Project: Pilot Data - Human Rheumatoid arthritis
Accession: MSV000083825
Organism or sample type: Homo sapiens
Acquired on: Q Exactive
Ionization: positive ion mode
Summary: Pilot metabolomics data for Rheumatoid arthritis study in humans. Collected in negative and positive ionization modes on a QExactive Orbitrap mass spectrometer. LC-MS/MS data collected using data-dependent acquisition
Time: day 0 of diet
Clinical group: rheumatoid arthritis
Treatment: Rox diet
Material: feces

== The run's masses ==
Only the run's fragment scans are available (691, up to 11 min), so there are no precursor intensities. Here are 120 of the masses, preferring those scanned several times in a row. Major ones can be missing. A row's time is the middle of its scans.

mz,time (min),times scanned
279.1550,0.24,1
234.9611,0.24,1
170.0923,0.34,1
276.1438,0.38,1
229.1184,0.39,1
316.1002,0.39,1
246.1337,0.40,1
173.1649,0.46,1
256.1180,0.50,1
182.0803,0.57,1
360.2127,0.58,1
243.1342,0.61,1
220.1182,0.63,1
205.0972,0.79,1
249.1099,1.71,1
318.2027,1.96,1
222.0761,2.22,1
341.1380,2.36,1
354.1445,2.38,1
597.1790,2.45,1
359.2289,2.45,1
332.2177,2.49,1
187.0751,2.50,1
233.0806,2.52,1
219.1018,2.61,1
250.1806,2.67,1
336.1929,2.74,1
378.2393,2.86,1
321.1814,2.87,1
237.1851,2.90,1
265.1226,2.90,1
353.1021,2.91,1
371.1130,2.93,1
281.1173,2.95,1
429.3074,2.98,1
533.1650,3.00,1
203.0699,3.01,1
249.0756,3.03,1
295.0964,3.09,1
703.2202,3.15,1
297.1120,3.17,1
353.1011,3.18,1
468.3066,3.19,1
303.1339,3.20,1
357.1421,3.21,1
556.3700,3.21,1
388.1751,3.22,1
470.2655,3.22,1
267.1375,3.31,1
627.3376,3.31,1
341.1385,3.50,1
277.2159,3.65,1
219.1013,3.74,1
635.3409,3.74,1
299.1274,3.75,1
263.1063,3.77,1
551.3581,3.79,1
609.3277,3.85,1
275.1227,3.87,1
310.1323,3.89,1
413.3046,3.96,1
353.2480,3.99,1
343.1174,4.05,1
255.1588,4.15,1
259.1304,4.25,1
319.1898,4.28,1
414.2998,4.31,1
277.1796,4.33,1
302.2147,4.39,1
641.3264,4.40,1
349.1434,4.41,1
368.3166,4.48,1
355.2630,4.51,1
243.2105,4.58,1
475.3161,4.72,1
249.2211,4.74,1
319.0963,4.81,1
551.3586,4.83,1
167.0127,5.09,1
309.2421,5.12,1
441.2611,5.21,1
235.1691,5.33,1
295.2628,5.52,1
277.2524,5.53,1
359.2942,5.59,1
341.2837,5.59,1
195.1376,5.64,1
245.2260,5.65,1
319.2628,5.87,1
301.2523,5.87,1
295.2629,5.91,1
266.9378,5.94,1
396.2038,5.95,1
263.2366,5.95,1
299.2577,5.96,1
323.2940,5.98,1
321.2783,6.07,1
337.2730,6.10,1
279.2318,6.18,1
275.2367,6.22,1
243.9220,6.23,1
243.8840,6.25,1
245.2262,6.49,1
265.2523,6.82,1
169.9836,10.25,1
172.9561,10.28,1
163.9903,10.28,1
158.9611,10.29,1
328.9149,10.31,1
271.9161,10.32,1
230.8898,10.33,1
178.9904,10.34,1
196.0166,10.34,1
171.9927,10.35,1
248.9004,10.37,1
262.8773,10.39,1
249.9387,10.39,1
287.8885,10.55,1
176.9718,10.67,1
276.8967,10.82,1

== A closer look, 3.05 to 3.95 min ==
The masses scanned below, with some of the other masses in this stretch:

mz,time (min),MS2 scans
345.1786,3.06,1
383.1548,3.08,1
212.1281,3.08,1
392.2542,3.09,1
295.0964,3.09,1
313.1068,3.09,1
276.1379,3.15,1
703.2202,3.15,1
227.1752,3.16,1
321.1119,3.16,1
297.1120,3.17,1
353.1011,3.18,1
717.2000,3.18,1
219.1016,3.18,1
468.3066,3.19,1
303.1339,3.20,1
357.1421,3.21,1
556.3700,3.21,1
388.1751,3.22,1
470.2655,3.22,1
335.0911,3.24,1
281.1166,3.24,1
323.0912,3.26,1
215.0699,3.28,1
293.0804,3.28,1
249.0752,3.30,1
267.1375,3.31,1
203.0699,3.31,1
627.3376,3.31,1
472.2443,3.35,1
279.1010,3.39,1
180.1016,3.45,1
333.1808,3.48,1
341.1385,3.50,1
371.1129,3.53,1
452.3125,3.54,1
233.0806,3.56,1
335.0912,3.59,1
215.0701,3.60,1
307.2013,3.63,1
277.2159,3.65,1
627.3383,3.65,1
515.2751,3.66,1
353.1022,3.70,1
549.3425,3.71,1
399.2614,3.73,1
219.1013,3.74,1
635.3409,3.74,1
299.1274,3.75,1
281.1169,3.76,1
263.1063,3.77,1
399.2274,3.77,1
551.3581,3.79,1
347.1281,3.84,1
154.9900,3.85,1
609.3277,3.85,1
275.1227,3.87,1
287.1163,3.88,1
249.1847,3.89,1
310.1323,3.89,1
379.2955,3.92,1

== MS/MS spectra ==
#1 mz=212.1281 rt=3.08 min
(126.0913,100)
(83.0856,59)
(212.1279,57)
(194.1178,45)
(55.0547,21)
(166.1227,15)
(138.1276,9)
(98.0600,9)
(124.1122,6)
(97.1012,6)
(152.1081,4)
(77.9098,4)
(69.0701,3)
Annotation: C11H18NO3+; most likely C11H17NO3 as [M+H]+. No structure assigned. Confidence 0.86.
Fragment ions:
  55.0547 = C4H7+
  83.0856 = C6H11+
  97.1012 = C7H13+
  98.0600 = C5H8NO+
  124.1122 = C8H14N+ (loss of C3H4O3)
  126.0913 = C7H12NO+ (loss of C4H6O2)
  138.1276 = C9H16N+ (loss of C2H2O3)
  166.1227 = C10H16NO+ (loss of CH2O2)
  194.1178 = C11H16NO2+ (loss of H2O)
  212.1279 = precursor

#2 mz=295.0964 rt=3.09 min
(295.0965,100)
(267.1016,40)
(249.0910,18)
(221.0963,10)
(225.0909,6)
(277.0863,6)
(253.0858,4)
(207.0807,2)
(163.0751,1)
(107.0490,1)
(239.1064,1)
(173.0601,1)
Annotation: Ion formula C18H15O4+; adduct and structure open. Confidence 1.00.
Fragment ions:
  207.0807 = C15H11O+ (loss of C3H4O3)
  221.0963 = C16H13O+ (loss of C2H2O3)
  225.0909 = C15H13O2+ (loss of C3H2O2)
  249.0910 = C17H13O2+ (loss of CH2O2)
  253.0858 = C16H13O3+ (loss of C2H2O)
  267.1016 = C17H15O3+ (loss of CO)
  277.0863 = C18H13O3+ (loss of H2O)
  295.0965 = precursor

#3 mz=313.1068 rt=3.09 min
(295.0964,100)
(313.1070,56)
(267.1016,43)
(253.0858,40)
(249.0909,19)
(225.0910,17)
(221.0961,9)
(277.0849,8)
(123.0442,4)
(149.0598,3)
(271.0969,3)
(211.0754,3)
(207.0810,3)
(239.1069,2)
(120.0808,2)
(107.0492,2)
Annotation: C18H17O5+; most likely C18H16O5 as [M+H]+. No structure assigned. Confidence 0.90.
Fragment ions:
  221.0961 = C16H13O+ (loss of C2H4O4)
  225.0910 = C15H13O2+ (loss of C3H4O3)
  249.0909 = C17H13O2+ (loss of CH2O2 + H2O)
  253.0858 = C16H13O3+ (loss of C2H4O2)
  267.1016 = C17H15O3+ (loss of CH2O2)
  277.0849 = C18H13O3+ (loss of 2 H2O)
  295.0964 = C18H15O4+ (loss of H2O)
  313.1070 = precursor

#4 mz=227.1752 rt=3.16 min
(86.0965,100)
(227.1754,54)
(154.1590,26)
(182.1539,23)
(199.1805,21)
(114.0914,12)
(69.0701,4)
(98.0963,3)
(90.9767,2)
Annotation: Ion formula C12H23N2O2+; adduct and structure open. Confidence 1.00.
Fragment ions:
  86.0965 = C5H12N+
  114.0914 = C6H12NO+
  154.1590 = C10H20N+ (loss of C2H3NO2)
  182.1539 = C11H20NO+ (loss of CH3NO)
  199.1805 = C11H23N2O+ (loss of CO)
  227.1754 = precursor

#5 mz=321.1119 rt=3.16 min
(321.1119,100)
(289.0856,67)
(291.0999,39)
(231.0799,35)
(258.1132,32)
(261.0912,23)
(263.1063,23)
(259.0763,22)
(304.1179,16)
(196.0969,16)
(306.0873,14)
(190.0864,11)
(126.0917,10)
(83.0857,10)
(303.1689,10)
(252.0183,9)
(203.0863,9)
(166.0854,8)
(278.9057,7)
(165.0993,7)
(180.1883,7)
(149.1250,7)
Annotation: Neutral losses: CH4O to 289.0856, C2H4O2 to 261.0912. By mass alone: 126.0917 C7H12NO+, 83.0857 C6H11+. No formula scored well. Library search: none.

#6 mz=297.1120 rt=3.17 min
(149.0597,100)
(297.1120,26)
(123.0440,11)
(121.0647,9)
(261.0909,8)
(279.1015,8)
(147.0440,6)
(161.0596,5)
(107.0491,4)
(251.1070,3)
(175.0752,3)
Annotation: Ion formula C18H17O4+; adduct and structure open. Confidence 1.00.
Fragment ions:
  107.0491 = C7H7O+
  121.0647 = C8H9O+
  123.0440 = C7H7O2+
  147.0440 = C9H7O2+
  149.0597 = C9H9O2+
  161.0596 = C10H9O2+
  261.0909 = C18H13O2+ (loss of 2 H2O)
  279.1015 = C18H15O3+ (loss of H2O)
  297.1120 = precursor

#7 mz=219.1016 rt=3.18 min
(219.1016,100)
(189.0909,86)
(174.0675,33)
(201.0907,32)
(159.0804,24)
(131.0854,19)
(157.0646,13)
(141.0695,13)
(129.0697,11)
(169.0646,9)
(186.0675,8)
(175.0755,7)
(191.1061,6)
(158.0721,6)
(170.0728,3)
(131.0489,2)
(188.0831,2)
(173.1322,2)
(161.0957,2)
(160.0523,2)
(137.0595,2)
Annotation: Ion formula C13H15O3+; adduct and structure open. Confidence 1.00.
Fragment ions:
  129.0697 = C10H9+ (loss of C3H6O3)
  131.0854 = C10H11+ (loss of C3H4O3)
  141.0695 = C11H9+ (loss of C2H6O3)
  157.0646 = C11H9O+ (loss of C2H6O2)
  159.0804 = C11H11O+ (loss of C2H4O2)
  169.0646 = C12H9O+
  174.0675 = C11H10O2+•
  175.0755 = C11H11O2+ (loss of C2H4O)
  189.0909 = C12H13O2+ (loss of CH2O)
  191.1061 = C12H15O2+ (loss of CO)
  201.0907 = C13H13O2+ (loss of H2O)
  219.1016 = precursor

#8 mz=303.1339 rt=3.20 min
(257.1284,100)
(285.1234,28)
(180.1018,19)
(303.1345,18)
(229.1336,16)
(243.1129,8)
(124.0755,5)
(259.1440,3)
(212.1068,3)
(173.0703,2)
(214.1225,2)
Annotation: C16H19N2O4+; most likely C16H18N2O4 as [M+H]+. No structure assigned. Confidence 0.92.
Fragment ions:
  124.0755 = C7H10NO+
  180.1018 = C10H14NO2+
  229.1336 = C14H17N2O+ (loss of C2H2O3)
  243.1129 = C14H15N2O2+ (loss of C2H4O2)
  257.1284 = C15H17N2O2+ (loss of CH2O2)
  285.1234 = C16H17N2O3+ (loss of H2O)
  303.1345 = precursor
Ranked candidates for C16H18N2O4 [M+H]+:
  17% C=CC1=C(C)C(=CC2=C(C)C(CCC(=O)O)C(=O)N2)NC1=O
  83% other

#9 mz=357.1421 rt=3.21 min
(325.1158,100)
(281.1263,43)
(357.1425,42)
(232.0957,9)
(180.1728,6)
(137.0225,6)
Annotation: Tentative composition C17H22N2NaO5+. Confidence 0.64.
Fragment ions:
  137.0225 = C7H5O3+
  281.1263 = C15H18N2NaO2+ (loss of C2H4O3)
  325.1158 = C16H18N2NaO4+ (loss of CH4O)
  357.1425 = precursor

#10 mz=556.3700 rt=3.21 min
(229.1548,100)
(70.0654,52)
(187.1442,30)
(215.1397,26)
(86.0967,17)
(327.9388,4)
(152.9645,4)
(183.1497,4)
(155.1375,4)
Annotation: C27H50N5O7+; most likely C27H49N5O7 as [M+H]+. No structure assigned. Confidence 0.98. Class: Polypeptides.
Fragment ions:
  70.0654 = C4H8N+
  86.0967 = C5H12N+
  187.1442 = C9H19N2O2+
  215.1397 = C10H19N2O3+
  229.1548 = C11H21N2O3+

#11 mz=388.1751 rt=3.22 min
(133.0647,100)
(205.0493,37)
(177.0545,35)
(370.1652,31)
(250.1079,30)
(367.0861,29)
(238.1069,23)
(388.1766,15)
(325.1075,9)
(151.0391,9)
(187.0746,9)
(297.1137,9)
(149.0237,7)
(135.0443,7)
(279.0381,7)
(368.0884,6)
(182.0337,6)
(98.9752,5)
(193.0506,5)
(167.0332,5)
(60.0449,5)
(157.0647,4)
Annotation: Tentative composition C21H26NO6+. Confidence 0.79.
Fragment ions:
  60.0449 = C2H6NO+
  133.0647 = C9H9O+
  135.0443 = C8H7O2+
  149.0237 = C8H5O3+
  151.0391 = C8H7O3+
  157.0647 = C11H9O+
  167.0332 = C8H7O4+
  177.0545 = C10H9O3+
  187.0746 = C12H11O2+
  193.0506 = C10H9O4+
  205.0493 = C11H9O4+
  238.1069 = C12H16NO4+
  250.1079 = C13H16NO4+
  325.1075 = C19H17O5+
  370.1652 = C21H24NO5+ (loss of H2O)
  388.1766 = precursor

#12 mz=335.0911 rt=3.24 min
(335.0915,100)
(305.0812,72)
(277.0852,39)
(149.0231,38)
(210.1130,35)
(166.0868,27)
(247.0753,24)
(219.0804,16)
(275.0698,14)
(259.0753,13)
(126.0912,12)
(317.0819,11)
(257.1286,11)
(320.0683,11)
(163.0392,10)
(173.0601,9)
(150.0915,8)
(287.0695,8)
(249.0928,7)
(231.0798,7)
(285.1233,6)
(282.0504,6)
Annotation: Ion formula C20H15O5+; adduct and structure open. Confidence 0.99.
Fragment ions:
  149.0231 = C8H5O3+
  163.0392 = C9H7O3+
  173.0601 = C11H9O2+
  219.0804 = C16H11O+
  231.0798 = C17H11O+
  247.0753 = C17H11O2+ (loss of C3H4O3)
  259.0753 = C18H11O2+ (loss of C2H4O3)
  275.0698 = C18H11O3+ (loss of C2H4O2)
  277.0852 = C18H13O3+ (loss of C2H2O2)
  287.0695 = C19H11O3+ (loss of CH4O2)
  305.0812 = C19H13O4+ (loss of CH2O)
  317.0819 = C20H13O4+ (loss of H2O)
  320.0683 = C19H12O5+•
  335.0915 = precursor
Ranked candidates:
  26% 4-Hydroxysesamin, OC1OC(c2ccc3c(c2)OCO3)C2COC(c3ccc4c(c3)OCO4)C12 as [M+H-2H2O]+
  6% c1cc2c(cc1C1OCC3=C1COC3c1ccc3c(c1)OCO3)OCO2 as [M+H-H2O]+
  4% OC1OCC(=Cc2ccc3c(c2)OCO3)C1=Cc1ccc2c(c1)OCO2 as [M+H-H2O]+ (in silico)
  64% other

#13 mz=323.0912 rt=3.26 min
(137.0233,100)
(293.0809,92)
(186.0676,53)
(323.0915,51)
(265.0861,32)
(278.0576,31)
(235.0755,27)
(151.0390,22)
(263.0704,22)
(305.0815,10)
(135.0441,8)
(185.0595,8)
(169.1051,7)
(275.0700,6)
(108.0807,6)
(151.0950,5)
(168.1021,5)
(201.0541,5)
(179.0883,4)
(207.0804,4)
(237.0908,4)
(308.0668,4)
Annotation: Ion formula C19H15O5+; adduct and structure open. Confidence 0.99.
Fragment ions:
  135.0441 = C8H7O2+
  137.0233 = C7H5O3+
  151.0390 = C8H7O3+
  185.0595 = C12H9O2+
  186.0676 = C12H10O2+•
  201.0541 = C12H9O3+
  207.0804 = C15H11O+
  235.0755 = C16H11O2+ (loss of C3H4O3)
  263.0704 = C17H11O3+ (loss of C2H4O2)
  265.0861 = C17H13O3+ (loss of C2H2O2)
  275.0700 = C18H11O3+ (loss of CH4O2)
  278.0576 = C17H10O4+•
  293.0809 = C18H13O4+ (loss of CH2O)
  305.0815 = C19H13O4+ (loss of H2O)
  323.0915 = precursor

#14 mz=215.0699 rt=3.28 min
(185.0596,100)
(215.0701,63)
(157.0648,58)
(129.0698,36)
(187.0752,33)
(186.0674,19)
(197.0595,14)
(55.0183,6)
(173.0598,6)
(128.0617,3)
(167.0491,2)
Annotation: Ion formula C13H11O3+; adduct and structure open. Confidence 1.00.
Fragment ions:
  55.0183 = C3H3O+
  129.0698 = C10H9+ (loss of C3H2O3)
  157.0648 = C11H9O+ (loss of C2H2O2)
  173.0598 = C11H9O2+ (loss of C2H2O)
  185.0596 = C12H9O2+ (loss of CH2O)
  186.0674 = C12H10O2+•
  187.0752 = C12H11O2+ (loss of CO)
  197.0595 = C13H9O2+ (loss of H2O)
  215.0701 = precursor

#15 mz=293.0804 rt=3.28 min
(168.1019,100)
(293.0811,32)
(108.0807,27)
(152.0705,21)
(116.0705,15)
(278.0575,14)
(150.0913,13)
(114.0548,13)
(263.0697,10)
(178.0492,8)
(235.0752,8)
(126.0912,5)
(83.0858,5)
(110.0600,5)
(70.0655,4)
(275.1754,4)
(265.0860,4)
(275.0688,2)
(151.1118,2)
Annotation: Tentative composition C10H17N2O6S+. Confidence 0.52.
Fragment ions:
  70.0655 = C4H8N+
  83.0858 = C6H11+
  108.0807 = C7H10N+
  110.0600 = C6H8NO+
  114.0548 = C5H8NO2+
  116.0705 = C5H10NO2+
  126.0912 = C7H12NO+
  150.0913 = C9H12NO+
  152.0705 = C8H10NO2+
  168.1019 = C9H14NO2+
  178.0492 = C9H8NO3+
  235.0752 = C8H15N2O4S+ (loss of C2H2O2)
  263.0697 = C9H15N2O5S+ (loss of CH2O)
  278.0575 = C9H14N2O6S+•
  293.0811 = precursor

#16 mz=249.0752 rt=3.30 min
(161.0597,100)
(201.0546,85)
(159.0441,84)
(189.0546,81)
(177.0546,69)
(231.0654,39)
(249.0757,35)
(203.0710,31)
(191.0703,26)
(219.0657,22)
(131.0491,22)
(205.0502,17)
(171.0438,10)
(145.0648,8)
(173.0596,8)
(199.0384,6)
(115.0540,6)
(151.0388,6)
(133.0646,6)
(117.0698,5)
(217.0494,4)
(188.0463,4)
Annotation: Ion formula C13H13O5+; adduct and structure open. Confidence 0.98.
Fragment ions:
  115.0540 = C9H7+
  117.0698 = C9H9+
  131.0491 = C9H7O+
  133.0646 = C9H9O+
  145.0648 = C10H9O+
  151.0388 = C8H7O3+ (loss of C5H6O2)
  159.0441 = C10H7O2+ (loss of C3H6O3)
  161.0597 = C10H9O2+ (loss of C3H4O3)
  171.0438 = C11H7O2+ (loss of C2H6O3)
  173.0596 = C11H9O2+ (loss of C2H4O3)
  177.0546 = C10H9O3+ (loss of C3H4O2)
  189.0546 = C11H9O3+ (loss of C2H4O2)
  191.0703 = C11H11O3+ (loss of C2H2O2)
  199.0384 = C12H7O3+
  201.0546 = C12H9O3+ (loss of CH4O2)
  203.0710 = C12H11O3+ (loss of CH2O2)
  205.0502 = C11H9O4+ (loss of C2H4O)
  217.0494 = C12H9O4+ (loss of CH4O)
  219.0657 = C12H11O4+ (loss of CH2O)
  231.0654 = C13H11O4+ (loss of H2O)
  249.0757 = precursor

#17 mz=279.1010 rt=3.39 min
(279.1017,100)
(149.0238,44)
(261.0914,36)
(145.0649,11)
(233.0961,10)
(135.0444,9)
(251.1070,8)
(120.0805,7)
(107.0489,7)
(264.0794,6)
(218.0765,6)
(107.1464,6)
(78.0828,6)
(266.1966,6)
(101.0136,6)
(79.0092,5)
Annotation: Neutral losses: H2O to 261.0914, CO to 251.1070, CH2O2 to 233.0961. Tentative formulas, best first: C18H15O3+, score 0.58; C10H19N2O5S+, score 0.42. Under C18H15O3+: fragments: 261.0914 C18H13O2+, 251.1070 C17H15O2+, 233.0961 C17H13O+, 149.0238 C8H5O3+, 145.0649 C10H9O+, 135.0444 C8H7O2+, 107.0489 C7H7O+. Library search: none.

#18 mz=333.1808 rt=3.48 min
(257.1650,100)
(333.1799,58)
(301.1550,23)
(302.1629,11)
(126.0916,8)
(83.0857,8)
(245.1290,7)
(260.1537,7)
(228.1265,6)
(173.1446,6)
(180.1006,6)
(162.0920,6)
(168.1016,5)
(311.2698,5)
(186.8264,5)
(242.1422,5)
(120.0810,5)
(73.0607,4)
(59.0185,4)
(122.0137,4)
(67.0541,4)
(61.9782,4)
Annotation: Tentative composition C18H25N2O4+. Confidence 0.77.
Fragment ions:
  67.0541 = C5H7+
  83.0857 = C6H11+
  120.0810 = C8H10N+
  126.0916 = C7H12NO+
  162.0920 = C10H12NO+
  168.1016 = C9H14NO2+
  245.1290 = C14H17N2O2+ (loss of C4H8O2)
  257.1650 = C16H21N2O+ (loss of C2H4O3)
  301.1550 = C17H21N2O3+ (loss of CH4O)
  302.1629 = C17H22N2O3+•
  333.1799 = precursor

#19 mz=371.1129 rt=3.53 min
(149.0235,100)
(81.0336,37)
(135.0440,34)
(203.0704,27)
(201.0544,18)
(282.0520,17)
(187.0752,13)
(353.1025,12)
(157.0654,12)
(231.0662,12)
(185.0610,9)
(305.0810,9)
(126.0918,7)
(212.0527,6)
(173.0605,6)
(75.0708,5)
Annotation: C20H19O7+; most likely C20H18O7 as [M+H]+. No structure assigned. Confidence 0.90.
Fragment ions:
  81.0336 = C5H5O+
  135.0440 = C8H7O2+
  149.0235 = C8H5O3+
  157.0654 = C11H9O+
  173.0605 = C11H9O2+
  187.0752 = C12H11O2+
  201.0544 = C12H9O3+
  203.0704 = C12H11O3+
  231.0662 = C13H11O4+
  282.0520 = C16H10O5+•
  305.0810 = C19H13O4+
  353.1025 = C20H17O6+ (loss of H2O)
Ranked candidates for C20H18O7 [M+H]+:
  15% Sesaminone, O=C(c1ccc2c(c1)OCO2)C1COC(c2ccc3c(c2)OCO3)C1CO
  9% 4-Hydroxysesamin, OC1OC(c2ccc3c(c2)OCO3)C2COC(c3ccc4c(c3)OCO4)C12
  7% paulownin, OC12COC(c3ccc4c(c3)OCO4)C1COC2c1ccc2c(c1)OCO2
  3% OC1OCC2C(c3ccc4c(c3)OCO4)OC(c3ccc4c(c3)OCO4)C12
  3% OC1(c2ccc3c(c2)OCO3)OCC2C(c3ccc4c(c3)OCO4)OCC21 (in silico)
  63% other

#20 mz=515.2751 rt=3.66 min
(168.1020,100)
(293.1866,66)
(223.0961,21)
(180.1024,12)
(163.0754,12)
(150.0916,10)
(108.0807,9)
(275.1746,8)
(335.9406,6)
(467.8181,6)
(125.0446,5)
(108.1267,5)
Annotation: Tentative formulas, best first: C28H39N2O7+, score 0.56. Under C28H39N2O7+: assigned product ions: 293.1866 C16H25N2O3+, 275.1746 C16H23N2O2+, 223.0961 C12H15O4+, 180.1024 C10H14NO2+, 168.1020 C9H14NO2+, 163.0754 C10H11O2+, 150.0916 C9H12NO+, 125.0446 C3H9O5+, 108.0807 C7H10N+. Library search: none.

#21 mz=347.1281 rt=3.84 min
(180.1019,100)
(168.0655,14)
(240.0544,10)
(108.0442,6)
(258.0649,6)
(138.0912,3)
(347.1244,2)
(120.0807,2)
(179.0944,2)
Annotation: By mass alone: 168.0655 C8H10NO3+, 108.0442 C6H6NO+. No formula scored well. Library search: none.

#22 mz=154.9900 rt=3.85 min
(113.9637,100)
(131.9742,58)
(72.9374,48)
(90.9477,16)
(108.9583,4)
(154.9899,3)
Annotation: Reads as inorganic or metal-containing ion. Confidence 0.80.

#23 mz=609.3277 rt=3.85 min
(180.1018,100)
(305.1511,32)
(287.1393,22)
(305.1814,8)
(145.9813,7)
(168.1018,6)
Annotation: Tentative composition C33H45N4O7+. Confidence 0.79. Class: Tetrapyrroles and derivatives.
Fragment ions:
  168.1018 = C9H14NO2+
  180.1018 = C10H14NO2+
  287.1393 = C16H19N2O3+
  305.1511 = C16H21N2O4+
  305.1814 = C12H25N4O5+

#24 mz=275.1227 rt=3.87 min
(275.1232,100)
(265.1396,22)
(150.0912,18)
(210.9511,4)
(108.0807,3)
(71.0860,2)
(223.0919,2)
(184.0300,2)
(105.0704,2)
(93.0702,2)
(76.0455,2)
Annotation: By mass alone: 150.0912 C9H12NO+, 108.0807 C7H10N+, 105.0704 C8H9+, 93.0702 C7H9+, 71.0860 C5H11+. No formula scored well. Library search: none.

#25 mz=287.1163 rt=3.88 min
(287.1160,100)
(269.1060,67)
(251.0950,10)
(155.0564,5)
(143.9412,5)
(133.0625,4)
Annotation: Neutral losses: H2O to 269.1060, 2 H2O to 251.0950. No formula scored well. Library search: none.

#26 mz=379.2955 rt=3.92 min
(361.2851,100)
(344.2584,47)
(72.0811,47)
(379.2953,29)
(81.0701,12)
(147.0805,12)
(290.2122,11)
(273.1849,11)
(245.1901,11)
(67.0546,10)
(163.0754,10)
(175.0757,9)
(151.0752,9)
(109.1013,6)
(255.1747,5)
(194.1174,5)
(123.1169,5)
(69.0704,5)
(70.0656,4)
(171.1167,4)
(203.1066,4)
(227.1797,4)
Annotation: C22H39N2O3+; most likely C22H38N2O3 as [M+H]+. No structure assigned. Confidence 0.89.
Fragment ions:
  67.0546 = C5H7+
  69.0704 = C5H9+
  70.0656 = C4H8N+
  72.0811 = C4H10N+
  81.0701 = C6H9+
  109.1013 = C8H13+
  123.1169 = C9H15+
  147.0805 = C10H11O+
  151.0752 = C9H11O2+
  163.0754 = C10H11O2+
  171.1167 = C13H15+
  175.0757 = C11H11O2+
  194.1174 = C11H16NO2+
  203.1066 = C13H15O2+
  245.1901 = C17H25O+
  290.2122 = C18H28NO2+ (loss of C4H11NO)
  344.2584 = C22H34NO2+ (loss of H2O + NH3)
  361.2851 = C22H37N2O2+ (loss of H2O)
  379.2953 = precursor

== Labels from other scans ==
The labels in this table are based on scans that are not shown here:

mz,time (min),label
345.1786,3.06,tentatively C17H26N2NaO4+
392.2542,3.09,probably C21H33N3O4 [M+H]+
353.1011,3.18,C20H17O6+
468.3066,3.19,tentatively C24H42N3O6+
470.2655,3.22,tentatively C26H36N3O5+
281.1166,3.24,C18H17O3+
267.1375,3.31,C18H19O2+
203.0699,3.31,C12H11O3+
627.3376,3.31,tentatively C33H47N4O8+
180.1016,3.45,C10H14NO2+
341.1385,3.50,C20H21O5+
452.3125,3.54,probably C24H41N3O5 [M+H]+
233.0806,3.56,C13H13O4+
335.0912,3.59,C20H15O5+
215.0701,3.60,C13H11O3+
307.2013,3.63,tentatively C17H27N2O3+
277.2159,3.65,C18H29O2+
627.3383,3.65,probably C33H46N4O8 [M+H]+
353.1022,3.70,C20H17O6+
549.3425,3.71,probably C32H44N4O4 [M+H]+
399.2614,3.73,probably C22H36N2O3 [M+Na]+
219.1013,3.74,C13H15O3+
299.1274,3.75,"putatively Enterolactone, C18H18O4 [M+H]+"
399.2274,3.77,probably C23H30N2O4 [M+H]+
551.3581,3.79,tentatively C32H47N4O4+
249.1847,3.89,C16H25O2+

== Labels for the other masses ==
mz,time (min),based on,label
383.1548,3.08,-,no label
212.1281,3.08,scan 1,probably C11H17NO3 [M+H]+
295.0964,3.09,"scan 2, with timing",probably [M+H-H2O]+ of the molecule that gives 313.1068 (C18H16O5)
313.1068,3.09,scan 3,probably C18H16O5 [M+H]+
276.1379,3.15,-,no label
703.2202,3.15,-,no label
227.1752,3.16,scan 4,C12H23N2O2+
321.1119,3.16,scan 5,no label
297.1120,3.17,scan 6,C18H17O4+
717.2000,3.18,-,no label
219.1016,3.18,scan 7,C13H15O3+
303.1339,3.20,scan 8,probably C16H18N2O4 [M+H]+
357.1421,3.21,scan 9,tentatively C17H22N2NaO5+
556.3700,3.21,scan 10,probably C27H49N5O7 [M+H]+
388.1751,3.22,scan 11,tentatively C21H26NO6+
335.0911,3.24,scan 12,C20H15O5+
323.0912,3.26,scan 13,C19H15O5+
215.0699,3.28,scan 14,C13H11O3+
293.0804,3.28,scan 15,tentatively C10H17N2O6S+
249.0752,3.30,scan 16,C13H13O5+
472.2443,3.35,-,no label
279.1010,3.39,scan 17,no label
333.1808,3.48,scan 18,tentatively C18H25N2O4+
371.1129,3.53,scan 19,probably C20H18O7 [M+H]+
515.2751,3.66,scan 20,no label
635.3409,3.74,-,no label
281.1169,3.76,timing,probably [M+H-H2O]+ of the molecule that gives 299.1274 (putatively Enterolactone)
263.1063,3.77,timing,probably [M+H-2H2O]+ of the molecule that gives 299.1274 (putatively Enterolactone)
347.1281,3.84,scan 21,no label
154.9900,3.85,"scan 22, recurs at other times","probably an inorganic or metal-containing ion (perhaps background, or a peak's tail)"
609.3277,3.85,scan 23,tentatively C33H45N4O7+
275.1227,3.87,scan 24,no label
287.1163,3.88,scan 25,no label
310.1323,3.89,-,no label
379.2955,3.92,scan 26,probably C22H38N2O3 [M+H]+

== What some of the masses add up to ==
- At 3.09 min, 2 masses probably come from one molecule, C18H16O5: 313.1068 [M+H]+ and 295.0964 [M+H-H2O]+.
- At 3.75 min, 3 masses probably come from one molecule, putatively Enterolactone (C18H18O4): 299.1274 [M+H]+, 281.1169 [M+H-H2O]+ and 263.1063 [M+H-2H2O]+.